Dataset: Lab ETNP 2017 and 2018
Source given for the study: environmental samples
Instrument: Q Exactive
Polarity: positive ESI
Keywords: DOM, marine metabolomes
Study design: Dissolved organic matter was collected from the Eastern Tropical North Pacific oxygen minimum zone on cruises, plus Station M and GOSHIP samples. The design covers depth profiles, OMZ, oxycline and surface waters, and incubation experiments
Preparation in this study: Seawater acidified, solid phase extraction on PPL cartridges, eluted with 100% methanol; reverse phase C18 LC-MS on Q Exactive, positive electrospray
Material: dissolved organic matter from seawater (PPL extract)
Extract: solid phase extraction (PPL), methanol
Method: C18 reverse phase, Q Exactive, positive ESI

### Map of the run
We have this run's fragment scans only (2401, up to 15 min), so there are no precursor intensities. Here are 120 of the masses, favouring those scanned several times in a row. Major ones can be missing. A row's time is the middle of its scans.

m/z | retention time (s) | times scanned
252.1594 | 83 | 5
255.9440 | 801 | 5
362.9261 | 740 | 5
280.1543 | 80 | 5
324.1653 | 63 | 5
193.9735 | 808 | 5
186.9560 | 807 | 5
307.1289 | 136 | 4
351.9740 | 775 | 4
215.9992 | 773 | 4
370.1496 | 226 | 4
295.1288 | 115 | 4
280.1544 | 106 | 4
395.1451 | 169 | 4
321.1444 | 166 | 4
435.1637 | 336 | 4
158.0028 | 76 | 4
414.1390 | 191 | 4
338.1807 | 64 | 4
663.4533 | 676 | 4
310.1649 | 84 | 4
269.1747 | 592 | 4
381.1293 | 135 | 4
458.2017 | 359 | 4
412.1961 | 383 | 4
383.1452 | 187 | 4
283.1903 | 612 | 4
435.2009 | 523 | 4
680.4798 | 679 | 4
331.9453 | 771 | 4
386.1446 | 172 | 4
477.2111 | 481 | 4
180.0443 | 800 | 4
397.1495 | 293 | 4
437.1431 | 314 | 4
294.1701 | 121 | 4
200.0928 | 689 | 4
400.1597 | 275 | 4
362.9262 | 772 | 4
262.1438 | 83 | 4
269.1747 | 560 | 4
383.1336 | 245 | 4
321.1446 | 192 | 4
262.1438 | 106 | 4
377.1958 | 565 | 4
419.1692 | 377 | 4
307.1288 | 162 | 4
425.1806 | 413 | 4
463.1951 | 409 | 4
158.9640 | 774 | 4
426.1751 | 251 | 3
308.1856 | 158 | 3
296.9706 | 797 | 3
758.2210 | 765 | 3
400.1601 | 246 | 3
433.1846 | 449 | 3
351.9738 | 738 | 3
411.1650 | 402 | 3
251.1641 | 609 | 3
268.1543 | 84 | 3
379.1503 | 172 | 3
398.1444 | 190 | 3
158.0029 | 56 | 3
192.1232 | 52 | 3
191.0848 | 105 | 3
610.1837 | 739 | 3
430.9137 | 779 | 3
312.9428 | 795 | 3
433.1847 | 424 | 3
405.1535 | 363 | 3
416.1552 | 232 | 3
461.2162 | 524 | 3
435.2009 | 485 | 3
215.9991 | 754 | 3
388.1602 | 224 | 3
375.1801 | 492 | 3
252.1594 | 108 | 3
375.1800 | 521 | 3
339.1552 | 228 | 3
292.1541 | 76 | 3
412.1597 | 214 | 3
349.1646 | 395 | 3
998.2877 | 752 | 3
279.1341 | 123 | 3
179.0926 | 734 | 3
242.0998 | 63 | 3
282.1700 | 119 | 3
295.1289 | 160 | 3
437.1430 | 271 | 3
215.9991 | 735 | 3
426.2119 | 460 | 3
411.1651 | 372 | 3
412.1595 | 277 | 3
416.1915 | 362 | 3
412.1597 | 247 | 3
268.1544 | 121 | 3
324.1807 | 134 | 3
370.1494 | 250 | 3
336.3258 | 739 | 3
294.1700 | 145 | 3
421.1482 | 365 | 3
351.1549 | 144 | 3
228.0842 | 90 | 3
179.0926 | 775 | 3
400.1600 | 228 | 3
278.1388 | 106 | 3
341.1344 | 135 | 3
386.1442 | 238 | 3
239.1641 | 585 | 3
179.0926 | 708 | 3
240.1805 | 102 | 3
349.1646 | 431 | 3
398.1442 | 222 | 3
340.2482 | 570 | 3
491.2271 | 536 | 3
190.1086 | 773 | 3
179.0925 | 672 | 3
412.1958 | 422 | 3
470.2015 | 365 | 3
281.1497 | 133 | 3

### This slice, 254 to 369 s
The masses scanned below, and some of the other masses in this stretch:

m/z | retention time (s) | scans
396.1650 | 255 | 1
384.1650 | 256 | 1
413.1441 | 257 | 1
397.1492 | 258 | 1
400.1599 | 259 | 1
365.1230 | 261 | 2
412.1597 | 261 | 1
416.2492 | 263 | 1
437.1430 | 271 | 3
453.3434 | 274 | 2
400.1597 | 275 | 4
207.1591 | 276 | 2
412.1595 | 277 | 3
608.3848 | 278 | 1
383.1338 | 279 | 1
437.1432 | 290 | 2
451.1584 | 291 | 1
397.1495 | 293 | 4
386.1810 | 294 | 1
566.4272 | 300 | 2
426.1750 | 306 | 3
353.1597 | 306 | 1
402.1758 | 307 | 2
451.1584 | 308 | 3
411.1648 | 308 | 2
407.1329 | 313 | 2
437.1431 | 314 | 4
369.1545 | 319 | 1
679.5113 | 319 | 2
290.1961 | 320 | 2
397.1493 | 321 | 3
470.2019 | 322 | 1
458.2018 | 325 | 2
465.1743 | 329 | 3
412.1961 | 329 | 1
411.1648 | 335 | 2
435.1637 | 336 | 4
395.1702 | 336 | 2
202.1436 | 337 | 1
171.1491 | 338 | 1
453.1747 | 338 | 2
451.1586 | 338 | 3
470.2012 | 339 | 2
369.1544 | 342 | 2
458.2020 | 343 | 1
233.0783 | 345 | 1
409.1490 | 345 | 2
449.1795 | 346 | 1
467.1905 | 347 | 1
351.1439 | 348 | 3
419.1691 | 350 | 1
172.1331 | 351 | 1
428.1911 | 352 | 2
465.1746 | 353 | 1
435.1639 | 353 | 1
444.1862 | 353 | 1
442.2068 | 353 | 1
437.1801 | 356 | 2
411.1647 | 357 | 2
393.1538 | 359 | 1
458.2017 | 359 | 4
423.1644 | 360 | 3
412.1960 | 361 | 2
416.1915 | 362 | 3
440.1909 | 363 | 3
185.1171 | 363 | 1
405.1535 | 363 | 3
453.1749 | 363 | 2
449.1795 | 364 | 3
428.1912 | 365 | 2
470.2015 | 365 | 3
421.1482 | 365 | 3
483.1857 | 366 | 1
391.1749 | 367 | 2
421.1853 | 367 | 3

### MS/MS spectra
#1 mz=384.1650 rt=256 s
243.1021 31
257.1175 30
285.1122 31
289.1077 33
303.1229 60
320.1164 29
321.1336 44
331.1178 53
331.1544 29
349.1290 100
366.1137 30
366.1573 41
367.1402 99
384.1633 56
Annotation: Likely formula C18H22O8 ([M+NH4]+, ion C18H26NO8+). Estimated probability 0.96.
Fragment ions:
- 384.1633: C18H26NO8+ precursor
- 349.1290: C18H21O7+ loss of H2O + NH3
- 331.1178: C18H19O6+ loss of 2 H2O + NH3
- 321.1336: C17H21O6+ loss of CH5NO2
- 303.1229: C17H19O5+
- 289.1077: C16H17O5+
- 285.1122: C17H17O4+
- 257.1175: C16H17O3+
- 243.1021: C15H15O3+

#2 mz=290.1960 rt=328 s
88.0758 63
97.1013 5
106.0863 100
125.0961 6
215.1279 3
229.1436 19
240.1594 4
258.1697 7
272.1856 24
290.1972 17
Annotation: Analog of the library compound (O=C(CCCCCCCCCO)N(CCO)CCO); mass difference +13.9793, +O -H2. Likely C14H27NO5, observed as [M+H]+. The formula is firmer than the structure.
Fragment ions:
- 290.1972: C14H28NO5+ precursor
- 272.1856: C14H26NO4+ loss of H2O
- 229.1436: C12H21O4+ loss of C2H7NO
- 125.0961: C8H13O+
- 106.0863: C4H12NO2+
- 97.1013: C7H13+
- 88.0758: C4H10NO+

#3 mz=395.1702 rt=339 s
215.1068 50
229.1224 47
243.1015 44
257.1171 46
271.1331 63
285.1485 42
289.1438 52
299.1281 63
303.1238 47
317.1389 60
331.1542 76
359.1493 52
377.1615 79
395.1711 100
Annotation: Likely formula C20H26O8 ([M+H]+, ion C20H27O8+). Estimated probability 0.96.
Fragment ions:
- 395.1711: C20H27O8+ precursor
- 359.1493: C20H23O6+ loss of 2 H2O
- 331.1542: C19H23O5+ loss of CH2O2 + H2O
- 317.1389: C18H21O5+ loss of C2H6O3
- 299.1281: C18H19O4+
- 289.1438: C17H21O4+
- 285.1485: C18H21O3+
- 271.1331: C17H19O3+
- 257.1171: C16H17O3+
- 243.1015: C15H15O3+
- 229.1224: C15H17O2+
- 215.1068: C14H15O2+

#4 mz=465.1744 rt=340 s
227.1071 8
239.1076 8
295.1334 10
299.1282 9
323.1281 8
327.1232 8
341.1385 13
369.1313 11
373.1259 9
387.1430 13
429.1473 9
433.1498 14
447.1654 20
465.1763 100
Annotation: Likely formula C23H28O10 ([M+H]+, ion C23H29O10+). A better scan would help confirm this. Estimated probability 0.77.
Fragment ions:
- 465.1763: C23H29O10+ precursor
- 447.1654: C23H27O9+ loss of H2O
- 433.1498: C22H25O9+ loss of CH4O
- 387.1430: C21H23O7+ loss of C2H6O3
- 341.1385: C20H21O5+
- 327.1232: C19H19O5+
- 323.1281: C20H19O4+
- 299.1282: C18H19O4+
- 295.1334: C19H19O3+
- 239.1076: C16H15O2+
- 227.1071: C15H15O2+

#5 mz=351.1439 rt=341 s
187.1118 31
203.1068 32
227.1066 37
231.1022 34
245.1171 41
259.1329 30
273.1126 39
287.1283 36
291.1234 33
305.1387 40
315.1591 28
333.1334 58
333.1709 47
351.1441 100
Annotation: Likely formula C18H22O7 ([M+H]+, ion C18H23O7+). Estimated probability 0.90.
Fragment ions:
- 351.1441: C18H23O7+ precursor
- 333.1334: C18H21O6+ loss of H2O
- 305.1387: C17H21O5+ loss of CH2O2
- 291.1234: C16H19O5+ loss of C2H4O2
- 287.1283: C17H19O4+ loss of CH2O2 + H2O
- 273.1126: C16H17O4+ loss of C2H6O3
- 259.1329: C16H19O3+ loss of C2H4O4
- 245.1171: C15H17O3+
- 231.1022: C14H15O3+
- 227.1066: C15H15O2+
- 203.1068: C13H15O2+
- 187.1118: C13H15O+

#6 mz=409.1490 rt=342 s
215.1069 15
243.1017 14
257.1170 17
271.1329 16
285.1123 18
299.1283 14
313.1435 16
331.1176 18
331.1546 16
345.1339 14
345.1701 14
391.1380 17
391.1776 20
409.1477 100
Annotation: Likely formula C20H24O9 ([M+H]+, ion C20H25O9+). Estimated probability 0.87.
Fragment ions:
- 409.1477: C20H25O9+ precursor
- 391.1380: C20H23O8+ loss of H2O
- 345.1339: C19H21O6+ loss of CH2O2 + H2O
- 331.1546: C19H23O5+ loss of CH2O4
- 331.1176: C18H19O6+ loss of C2H6O3
- 313.1435: C19H21O4+ loss of CH4O5
- 299.1283: C18H19O4+
- 285.1123: C17H17O4+
- 271.1329: C17H19O3+
- 257.1170: C16H17O3+
- 243.1017: C15H15O3+
- 215.1069: C14H15O2+

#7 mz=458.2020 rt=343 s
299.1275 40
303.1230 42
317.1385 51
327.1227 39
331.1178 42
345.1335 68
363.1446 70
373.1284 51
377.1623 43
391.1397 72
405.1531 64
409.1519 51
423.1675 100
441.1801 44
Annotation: Likely formula C21H28O10 ([M+NH4]+, ion C21H32NO10+). Estimated probability 0.95.
Fragment ions:
- 391.1397: C20H23O8+
- 373.1284: C20H21O7+
- 363.1446: C19H23O7+
- 345.1335: C19H21O6+
- 331.1178: C18H19O6+
- 327.1227: C19H19O5+
- 317.1385: C18H21O5+
- 299.1275: C18H19O4+

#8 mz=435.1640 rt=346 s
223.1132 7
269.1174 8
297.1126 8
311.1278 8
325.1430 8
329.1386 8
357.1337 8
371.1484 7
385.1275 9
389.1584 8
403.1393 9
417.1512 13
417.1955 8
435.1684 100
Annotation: Likely metal adduct ion. Estimated probability 0.58.

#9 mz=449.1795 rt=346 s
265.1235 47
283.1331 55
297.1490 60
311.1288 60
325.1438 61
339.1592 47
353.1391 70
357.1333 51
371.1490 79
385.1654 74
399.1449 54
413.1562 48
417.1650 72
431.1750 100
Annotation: The ion is C23H29O9+. A better scan would help confirm this. Estimated probability 0.97.
Fragment ions:
- 399.1449: C22H23O7+
- 385.1654: C22H25O6+ loss of CH2O2 + H2O
- 371.1490: C21H23O6+ loss of C2H6O3
- 357.1333: C20H21O6+ loss of C3H8O3
- 353.1391: C21H21O5+
- 339.1592: C21H23O4+
- 325.1438: C20H21O4+
- 311.1288: C19H19O4+
- 297.1490: C19H21O3+
- 283.1331: C18H19O3+

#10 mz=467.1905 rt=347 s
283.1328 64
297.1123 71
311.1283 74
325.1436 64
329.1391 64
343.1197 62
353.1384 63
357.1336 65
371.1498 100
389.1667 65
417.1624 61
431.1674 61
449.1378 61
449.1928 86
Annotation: The ion is C23H31O10+. This ion alone may not settle the call. Estimated probability 0.95.
Fragment ions:
- 371.1498: C21H23O6+
- 357.1336: C20H21O6+
- 353.1384: C21H21O5+
- 329.1391: C19H21O5+
- 325.1436: C20H21O4+
- 283.1328: C18H19O3+

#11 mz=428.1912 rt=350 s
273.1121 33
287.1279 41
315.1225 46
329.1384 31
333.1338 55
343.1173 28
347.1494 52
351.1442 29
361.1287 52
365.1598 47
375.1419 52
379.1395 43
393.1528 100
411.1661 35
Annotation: Likely formula C20H26O9 ([M+NH4]+, ion C20H30NO9+). Estimated probability 0.97.
Fragment ions:
- 411.1661: C20H27O9+ loss of NH3
- 379.1395: C19H23O8+
- 365.1598: C19H25O7+ loss of CH5NO2
- 361.1287: C19H21O7+
- 351.1442: C18H23O7+ loss of C2H7NO2
- 347.1494: C19H23O6+
- 343.1173: C19H19O6+
- 333.1338: C18H21O6+
- 329.1384: C19H21O5+
- 315.1225: C18H19O5+
- 287.1279: C17H19O4+

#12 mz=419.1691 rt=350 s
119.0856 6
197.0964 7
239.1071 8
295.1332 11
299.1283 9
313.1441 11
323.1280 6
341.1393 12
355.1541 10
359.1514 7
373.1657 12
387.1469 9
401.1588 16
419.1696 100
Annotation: The ion is C22H27O8+. A better scan would help confirm this. Estimated probability 0.91.
Fragment ions:
- 419.1696: C22H27O8+ precursor
- 401.1588: C22H25O7+ loss of H2O
- 373.1657: C21H25O6+ loss of CH2O2
- 355.1541: C21H23O5+ loss of CH2O2 + H2O
- 341.1393: C20H21O5+ loss of C2H6O3
- 323.1280: C20H19O4+
- 313.1441: C19H21O4+
- 299.1283: C18H19O4+
- 295.1332: C19H19O3+
- 239.1071: C16H15O2+
- 197.0964: C14H13O+
- 119.0856: C9H11+

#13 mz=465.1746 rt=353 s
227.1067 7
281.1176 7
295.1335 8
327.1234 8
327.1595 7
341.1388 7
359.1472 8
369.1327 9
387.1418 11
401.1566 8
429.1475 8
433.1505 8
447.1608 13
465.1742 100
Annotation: Likely formula C23H28O10 ([M+H]+, ion C23H29O10+). A better scan would help confirm this. Estimated probability 0.74.
Fragment ions:
- 465.1742: C23H29O10+ precursor
- 433.1505: C22H25O9+ loss of CH4O
- 369.1327: C21H21O6+
- 341.1388: C20H21O5+
- 327.1595: C20H23O4+
- 327.1234: C19H19O5+
- 295.1335: C19H19O3+
- 281.1176: C18H17O3+
- 227.1067: C15H15O2+

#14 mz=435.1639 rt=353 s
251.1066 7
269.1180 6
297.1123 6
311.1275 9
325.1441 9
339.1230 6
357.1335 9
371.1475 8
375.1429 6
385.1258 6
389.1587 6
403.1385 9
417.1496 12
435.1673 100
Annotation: Likely metal adduct ion. Estimated probability 0.58.

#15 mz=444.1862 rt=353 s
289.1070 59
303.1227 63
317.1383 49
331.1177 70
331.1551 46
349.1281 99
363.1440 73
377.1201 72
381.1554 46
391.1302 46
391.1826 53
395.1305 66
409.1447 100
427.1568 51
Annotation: The ion is C20H30NO10+. Estimated probability 1.00.
Fragment ions:
- 391.1826: C17H29NO9+•
- 381.1554: C19H25O8+ loss of CH5NO2
- 363.1440: C19H23O7+
- 349.1281: C18H21O7+
- 331.1177: C18H19O6+
- 317.1383: C18H21O5+
- 303.1227: C17H19O5+

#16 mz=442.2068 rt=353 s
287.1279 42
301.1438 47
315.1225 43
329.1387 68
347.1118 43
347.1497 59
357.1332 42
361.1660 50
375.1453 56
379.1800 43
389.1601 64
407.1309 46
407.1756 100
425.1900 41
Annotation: The ion is C21H32NO9+.

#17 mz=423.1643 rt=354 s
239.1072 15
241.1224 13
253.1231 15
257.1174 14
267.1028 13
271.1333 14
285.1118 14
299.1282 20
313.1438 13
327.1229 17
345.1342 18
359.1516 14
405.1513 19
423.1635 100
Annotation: Likely formula C21H26O9 ([M+H]+, ion C21H27O9+). Estimated probability 0.88.
Fragment ions:
- 423.1635: C21H27O9+ precursor
- 345.1342: C19H21O6+ loss of C2H6O3
- 327.1229: C19H19O5+
- 313.1438: C19H21O4+
- 299.1282: C18H19O4+
- 285.1118: C17H17O4+
- 271.1333: C17H19O3+
- 257.1174: C16H17O3+
- 253.1231: C17H17O2+
- 241.1224: C16H17O2+
- 239.1072: C16H15O2+

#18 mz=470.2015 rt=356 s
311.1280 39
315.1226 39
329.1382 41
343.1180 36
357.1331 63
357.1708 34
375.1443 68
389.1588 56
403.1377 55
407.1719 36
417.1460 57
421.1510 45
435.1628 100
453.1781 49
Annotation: Likely formula C22H28O10 ([M+NH4]+, ion C22H32NO10+). Estimated probability 0.97.
Fragment ions:
- 403.1377: C21H23O8+
- 389.1588: C21H25O7+
- 375.1443: C20H23O7+
- 357.1331: C20H21O6+
- 343.1180: C19H19O6+
- 329.1382: C19H21O5+
- 311.1280: C19H19O4+

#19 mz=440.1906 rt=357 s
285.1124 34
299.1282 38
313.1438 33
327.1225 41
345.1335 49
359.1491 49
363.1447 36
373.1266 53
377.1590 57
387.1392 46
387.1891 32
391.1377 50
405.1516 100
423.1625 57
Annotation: The ion is C21H30NO9+. Estimated probability 0.99.
Fragment ions:
- 391.1377: C20H23O8+
- 387.1891: C18H29NO8+•
- 377.1590: C20H25O7+ loss of CH5NO2
- 363.1447: C19H23O7+ loss of C2H7NO2
- 359.1491: C20H23O6+
- 345.1335: C19H21O6+
- 327.1225: C19H19O5+
- 313.1438: C19H21O4+
- 299.1282: C18H19O4+

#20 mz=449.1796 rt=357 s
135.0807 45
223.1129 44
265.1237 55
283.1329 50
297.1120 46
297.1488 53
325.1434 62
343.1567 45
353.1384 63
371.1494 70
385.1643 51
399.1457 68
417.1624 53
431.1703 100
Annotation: Ion formula probably C23H29O9+. A better scan would help confirm this. Estimated probability 0.88.
Fragment ions:
- 431.1703: C23H27O8+ loss of H2O
- 385.1643: C22H25O6+ loss of CH2O2 + H2O
- 371.1494: C21H23O6+ loss of C2H6O3
- 353.1384: C21H21O5+
- 325.1434: C20H21O4+
- 297.1488: C19H21O3+
- 297.1120: C18H17O4+
- 283.1329: C18H19O3+
- 135.0807: C9H11O+

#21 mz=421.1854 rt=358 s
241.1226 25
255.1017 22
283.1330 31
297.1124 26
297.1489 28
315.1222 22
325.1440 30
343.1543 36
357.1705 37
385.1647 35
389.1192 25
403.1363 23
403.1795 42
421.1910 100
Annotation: Likely formula C22H28O8 ([M+H]+, ion C22H29O8+). Estimated probability 0.94.
Fragment ions:
- 385.1647: C22H25O6+ loss of 2 H2O
- 357.1705: C21H25O5+ loss of CH2O2 + H2O
- 343.1543: C20H23O5+ loss of C2H6O3
- 325.1440: C20H21O4+
- 315.1222: C18H19O5+
- 297.1489: C19H21O3+
- 283.1330: C18H19O3+
- 255.1017: C16H15O3+
- 241.1226: C16H17O2+

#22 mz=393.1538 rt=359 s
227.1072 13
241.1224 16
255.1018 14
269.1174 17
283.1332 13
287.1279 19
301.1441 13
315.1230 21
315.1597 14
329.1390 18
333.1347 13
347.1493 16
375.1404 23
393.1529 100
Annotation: Likely formula C20H24O8 ([M+H]+, ion C20H25O8+). Estimated probability 0.90.
Fragment ions:
- 393.1529: C20H25O8+ precursor
- 347.1493: C19H23O6+ loss of CH2O2
- 329.1390: C19H21O5+ loss of CH2O2 + H2O
- 315.1597: C19H23O4+ loss of CH2O4
- 315.1230: C18H19O5+ loss of C2H6O3
- 301.1441: C18H21O4+ loss of C2H4O4
- 287.1279: C17H19O4+
- 283.1332: C18H19O3+
- 269.1174: C17H17O3+
- 255.1018: C16H15O3+
- 241.1224: C16H17O2+
- 227.1072: C15H15O2+

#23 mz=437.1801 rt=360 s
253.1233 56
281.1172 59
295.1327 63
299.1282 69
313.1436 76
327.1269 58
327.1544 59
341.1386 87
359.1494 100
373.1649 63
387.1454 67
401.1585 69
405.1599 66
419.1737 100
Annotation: Likely formula C22H28O9 ([M+H]+, ion C22H29O9+). Estimated probability 0.94.
Fragment ions:
- 401.1585: C22H25O7+ loss of 2 H2O
- 373.1649: C21H25O6+ loss of CH2O2 + H2O
- 359.1494: C20H23O6+ loss of C2H6O3
- 341.1386: C20H21O5+
- 313.1436: C19H21O4+
- 299.1282: C18H19O4+
- 295.1327: C19H19O3+
- 253.1233: C17H17O2+

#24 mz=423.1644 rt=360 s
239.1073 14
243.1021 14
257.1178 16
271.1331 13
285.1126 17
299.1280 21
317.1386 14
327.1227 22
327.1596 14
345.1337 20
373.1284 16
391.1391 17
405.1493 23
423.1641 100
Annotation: Likely formula C21H26O9 ([M+H]+, ion C21H27O9+). Estimated probability 0.87.
Fragment ions:
- 423.1641: C21H27O9+ precursor
- 391.1391: C20H23O8+ loss of CH4O
- 373.1284: C20H21O7+
- 345.1337: C19H21O6+ loss of C2H6O3
- 327.1596: C20H23O4+ loss of CH4O5
- 327.1227: C19H19O5+
- 317.1386: C18H21O5+
- 299.1280: C18H19O4+
- 285.1126: C17H17O4+
- 271.1331: C17H19O3+
- 257.1178: C16H17O3+
- 243.1021: C15H15O3+
- 239.1073: C16H15O2+

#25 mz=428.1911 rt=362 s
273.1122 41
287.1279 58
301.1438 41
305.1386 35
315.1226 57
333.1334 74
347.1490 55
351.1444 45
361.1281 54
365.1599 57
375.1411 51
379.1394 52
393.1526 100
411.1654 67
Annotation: Likely formula C20H26O9 ([M+NH4]+, ion C20H30NO9+). Estimated probability 0.96.
Fragment ions:
- 411.1654: C20H27O9+ loss of NH3
- 379.1394: C19H23O8+
- 365.1599: C19H25O7+ loss of CH5NO2
- 361.1281: C19H21O7+
- 351.1444: C18H23O7+ loss of C2H7NO2
- 347.1490: C19H23O6+
- 333.1334: C18H21O6+
- 315.1226: C18H19O5+
- 305.1386: C17H21O5+
- 301.1438: C18H21O4+
- 287.1279: C17H19O4+

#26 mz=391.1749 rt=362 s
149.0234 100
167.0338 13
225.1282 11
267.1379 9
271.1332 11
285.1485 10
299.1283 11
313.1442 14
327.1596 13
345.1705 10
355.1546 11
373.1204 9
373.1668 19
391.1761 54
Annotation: Likely formula C21H26O7 ([M+H]+, ion C21H27O7+). Estimated probability 0.75.
Fragment ions:
- 391.1761: C21H27O7+ precursor
- 355.1546: C21H23O5+ loss of 2 H2O
- 345.1705: C20H25O5+ loss of CH2O2
- 327.1596: C20H23O4+ loss of CH2O2 + H2O
- 313.1442: C19H21O4+ loss of C2H6O3
- 299.1283: C18H19O4+ loss of C3H8O3
- 285.1485: C18H21O3+
- 271.1332: C17H19O3+
- 267.1379: C18H19O2+
- 225.1282: C16H17O+
- 167.0338: C8H7O4+
- 149.0234: C8H5O3+
Ranked candidates for C21H26O7 [M+H]+:
- Salvinorin B, COC(=O)C1CC(O)C(=O)C2C1(C)CCC1C(=O)OC(c3ccoc3)CC12C (0.24)
- C=C1CC23CC1(O)CCC2C12C=COC(O1)C(C)(C(=O)OC)C2C3C(=O)OC (0.10)
- CCOC(=O)C1CC(O)CC2C1C1CC3(OC(c4ccoc4)CC23C)C(=O)O1 (0.06)
- other (0.60)

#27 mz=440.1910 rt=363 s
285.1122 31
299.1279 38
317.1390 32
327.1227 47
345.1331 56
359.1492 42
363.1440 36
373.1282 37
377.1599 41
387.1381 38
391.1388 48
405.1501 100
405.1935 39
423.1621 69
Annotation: Likely formula C21H26O9 ([M+NH4]+, ion C21H30NO9+). Estimated probability 0.97.
Fragment ions:
- 391.1388: C20H23O8+
- 377.1599: C20H25O7+ loss of CH5NO2
- 373.1282: C20H21O7+
- 363.1440: C19H23O7+ loss of C2H7NO2
- 359.1492: C20H23O6+
- 345.1331: C19H21O6+
- 327.1227: C19H19O5+
- 317.1390: C18H21O5+
- 299.1279: C18H19O4+

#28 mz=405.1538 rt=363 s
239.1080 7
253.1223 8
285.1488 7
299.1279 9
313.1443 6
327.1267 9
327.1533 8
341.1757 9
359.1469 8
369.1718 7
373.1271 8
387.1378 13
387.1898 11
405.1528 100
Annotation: Comes out with scan 27, and together they fit one molecule, C21H26O9, as [M+NH4]+ there and [M+H-H2O]+ here. Going by this scan only: Probably not a sample metabolite as such: calcium adduct ion, CaC15H29N2O8+. Estimated probability 0.69.

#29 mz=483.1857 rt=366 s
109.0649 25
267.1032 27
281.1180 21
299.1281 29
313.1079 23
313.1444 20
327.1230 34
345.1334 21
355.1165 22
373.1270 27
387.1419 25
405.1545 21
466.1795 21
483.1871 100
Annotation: Ion formula probably C23H31O11+. This ion alone may not settle the call. Estimated probability 0.81.
Fragment ions:
- 483.1871: C23H31O11+ precursor
- 405.1545: C21H25O8+ loss of C2H6O3
- 345.1334: C19H21O6+
- 313.1444: C19H21O4+
- 299.1281: C18H19O4+
- 109.0649: C7H9O+

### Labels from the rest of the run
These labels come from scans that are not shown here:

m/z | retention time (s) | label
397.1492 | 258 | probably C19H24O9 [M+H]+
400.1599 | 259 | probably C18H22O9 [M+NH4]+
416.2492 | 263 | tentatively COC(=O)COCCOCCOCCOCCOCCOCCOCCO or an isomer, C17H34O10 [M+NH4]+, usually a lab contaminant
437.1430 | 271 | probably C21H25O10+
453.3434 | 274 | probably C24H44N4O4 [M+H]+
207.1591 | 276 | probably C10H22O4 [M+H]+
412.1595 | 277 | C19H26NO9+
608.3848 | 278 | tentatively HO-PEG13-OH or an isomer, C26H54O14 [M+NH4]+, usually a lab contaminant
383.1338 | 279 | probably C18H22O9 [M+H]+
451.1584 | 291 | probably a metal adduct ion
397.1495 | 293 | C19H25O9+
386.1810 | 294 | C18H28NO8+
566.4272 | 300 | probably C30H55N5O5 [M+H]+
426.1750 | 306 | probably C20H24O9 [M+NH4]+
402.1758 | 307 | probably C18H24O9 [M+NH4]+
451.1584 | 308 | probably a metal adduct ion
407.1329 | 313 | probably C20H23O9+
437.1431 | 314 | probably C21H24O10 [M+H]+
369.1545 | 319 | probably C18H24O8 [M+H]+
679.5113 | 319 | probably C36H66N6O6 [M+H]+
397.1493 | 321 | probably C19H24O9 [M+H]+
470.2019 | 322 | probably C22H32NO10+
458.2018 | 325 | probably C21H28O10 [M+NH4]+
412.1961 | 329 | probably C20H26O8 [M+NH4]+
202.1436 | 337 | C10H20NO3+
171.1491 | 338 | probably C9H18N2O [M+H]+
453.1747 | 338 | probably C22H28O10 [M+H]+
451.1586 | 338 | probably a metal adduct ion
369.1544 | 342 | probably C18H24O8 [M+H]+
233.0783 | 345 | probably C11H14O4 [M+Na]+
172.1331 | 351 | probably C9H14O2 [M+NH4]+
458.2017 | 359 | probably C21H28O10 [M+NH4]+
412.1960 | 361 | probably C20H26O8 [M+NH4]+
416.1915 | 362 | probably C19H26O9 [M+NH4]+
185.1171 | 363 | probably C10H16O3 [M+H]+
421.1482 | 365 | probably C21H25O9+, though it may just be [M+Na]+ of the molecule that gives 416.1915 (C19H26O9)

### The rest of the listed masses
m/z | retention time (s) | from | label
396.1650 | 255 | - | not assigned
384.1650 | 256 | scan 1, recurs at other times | probably C18H22O8 [M+NH4]+ (perhaps background, or a peak's tail)
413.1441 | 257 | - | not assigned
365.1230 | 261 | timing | probably [M+H-H2O]+ of the molecule that gives 400.1599 (C18H22O9)
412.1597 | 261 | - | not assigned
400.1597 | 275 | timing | probably [M+NH4]+ of the molecule that gives 383.1338 (C18H22O9)
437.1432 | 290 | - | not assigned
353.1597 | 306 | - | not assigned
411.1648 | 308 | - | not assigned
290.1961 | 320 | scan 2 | probably C14H27NO5 [M+H]+
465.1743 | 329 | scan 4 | probably C23H28O10 [M+H]+
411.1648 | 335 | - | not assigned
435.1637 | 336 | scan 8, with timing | probably [M+H-H2O]+ of the molecule that gives 453.1747 (C22H28O10)
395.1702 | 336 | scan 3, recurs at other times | probably C20H26O8 [M+H]+ (perhaps background, or a peak's tail)
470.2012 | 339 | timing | probably [M+NH4]+ of the molecule that gives 453.1747 (C22H28O10)
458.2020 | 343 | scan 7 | probably C21H28O10 [M+NH4]+
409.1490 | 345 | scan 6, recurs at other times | probably C20H24O9 [M+H]+ (perhaps background, or a peak's tail)
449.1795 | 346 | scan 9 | probably C23H29O9+
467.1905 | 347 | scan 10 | probably C23H31O10+
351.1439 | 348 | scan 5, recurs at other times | probably C18H22O7 [M+H]+ (perhaps background, or a peak's tail)
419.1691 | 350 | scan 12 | probably C22H27O8+
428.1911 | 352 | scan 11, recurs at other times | probably C20H26O9 [M+NH4]+ (perhaps background, or a peak's tail)
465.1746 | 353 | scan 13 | probably C23H28O10 [M+H]+
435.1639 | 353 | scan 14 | probably a metal adduct ion
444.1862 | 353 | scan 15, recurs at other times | C20H30NO10+ (perhaps background, or a peak's tail)
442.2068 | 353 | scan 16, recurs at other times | probably C21H32NO9+ (perhaps background, or a peak's tail)
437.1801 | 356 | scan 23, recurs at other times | probably C22H28O9 [M+H]+ (perhaps background, or a peak's tail)
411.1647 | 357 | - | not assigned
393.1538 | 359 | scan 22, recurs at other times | probably C20H24O8 [M+H]+ (perhaps background, or a peak's tail)
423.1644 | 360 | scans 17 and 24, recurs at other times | probably C21H26O9 [M+H]+ (perhaps background, or a peak's tail)
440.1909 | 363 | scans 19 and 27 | probably C21H26O9 [M+NH4]+
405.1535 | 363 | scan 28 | probably a calcium adduct ion
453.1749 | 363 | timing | probably [M+H]+ of the molecule that gives 470.2015 (C22H28O10)
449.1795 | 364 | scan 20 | tentatively C23H29O9+
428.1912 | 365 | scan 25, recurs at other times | probably C20H26O9 [M+NH4]+ (perhaps background, or a peak's tail)
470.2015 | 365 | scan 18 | probably C22H28O10 [M+NH4]+
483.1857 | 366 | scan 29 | tentatively C23H31O11+
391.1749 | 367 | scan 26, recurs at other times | probably C21H26O7 [M+H]+ (perhaps background, or a peak's tail)
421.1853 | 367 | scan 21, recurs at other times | probably C22H28O8 [M+H]+ (perhaps background, or a peak's tail)

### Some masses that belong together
- At 259 s, 2 masses probably come from one molecule, C18H22O9: 400.1599 [M+NH4]+ and 365.1230 [M+H-H2O]+.
- At 279 s, 2 masses probably come from one molecule, C18H22O9: 383.1338 [M+H]+ and 400.1597 [M+NH4]+.
- At 338 s, 3 masses probably come from one molecule, C22H28O10: 453.1747 [M+H]+, 470.2012 [M+NH4]+ and 435.1637 [M+H-H2O]+.
- At 365 s, 2 masses probably come from one molecule, C22H28O10: 470.2015 [M+NH4]+ and 453.1749 [M+H]+.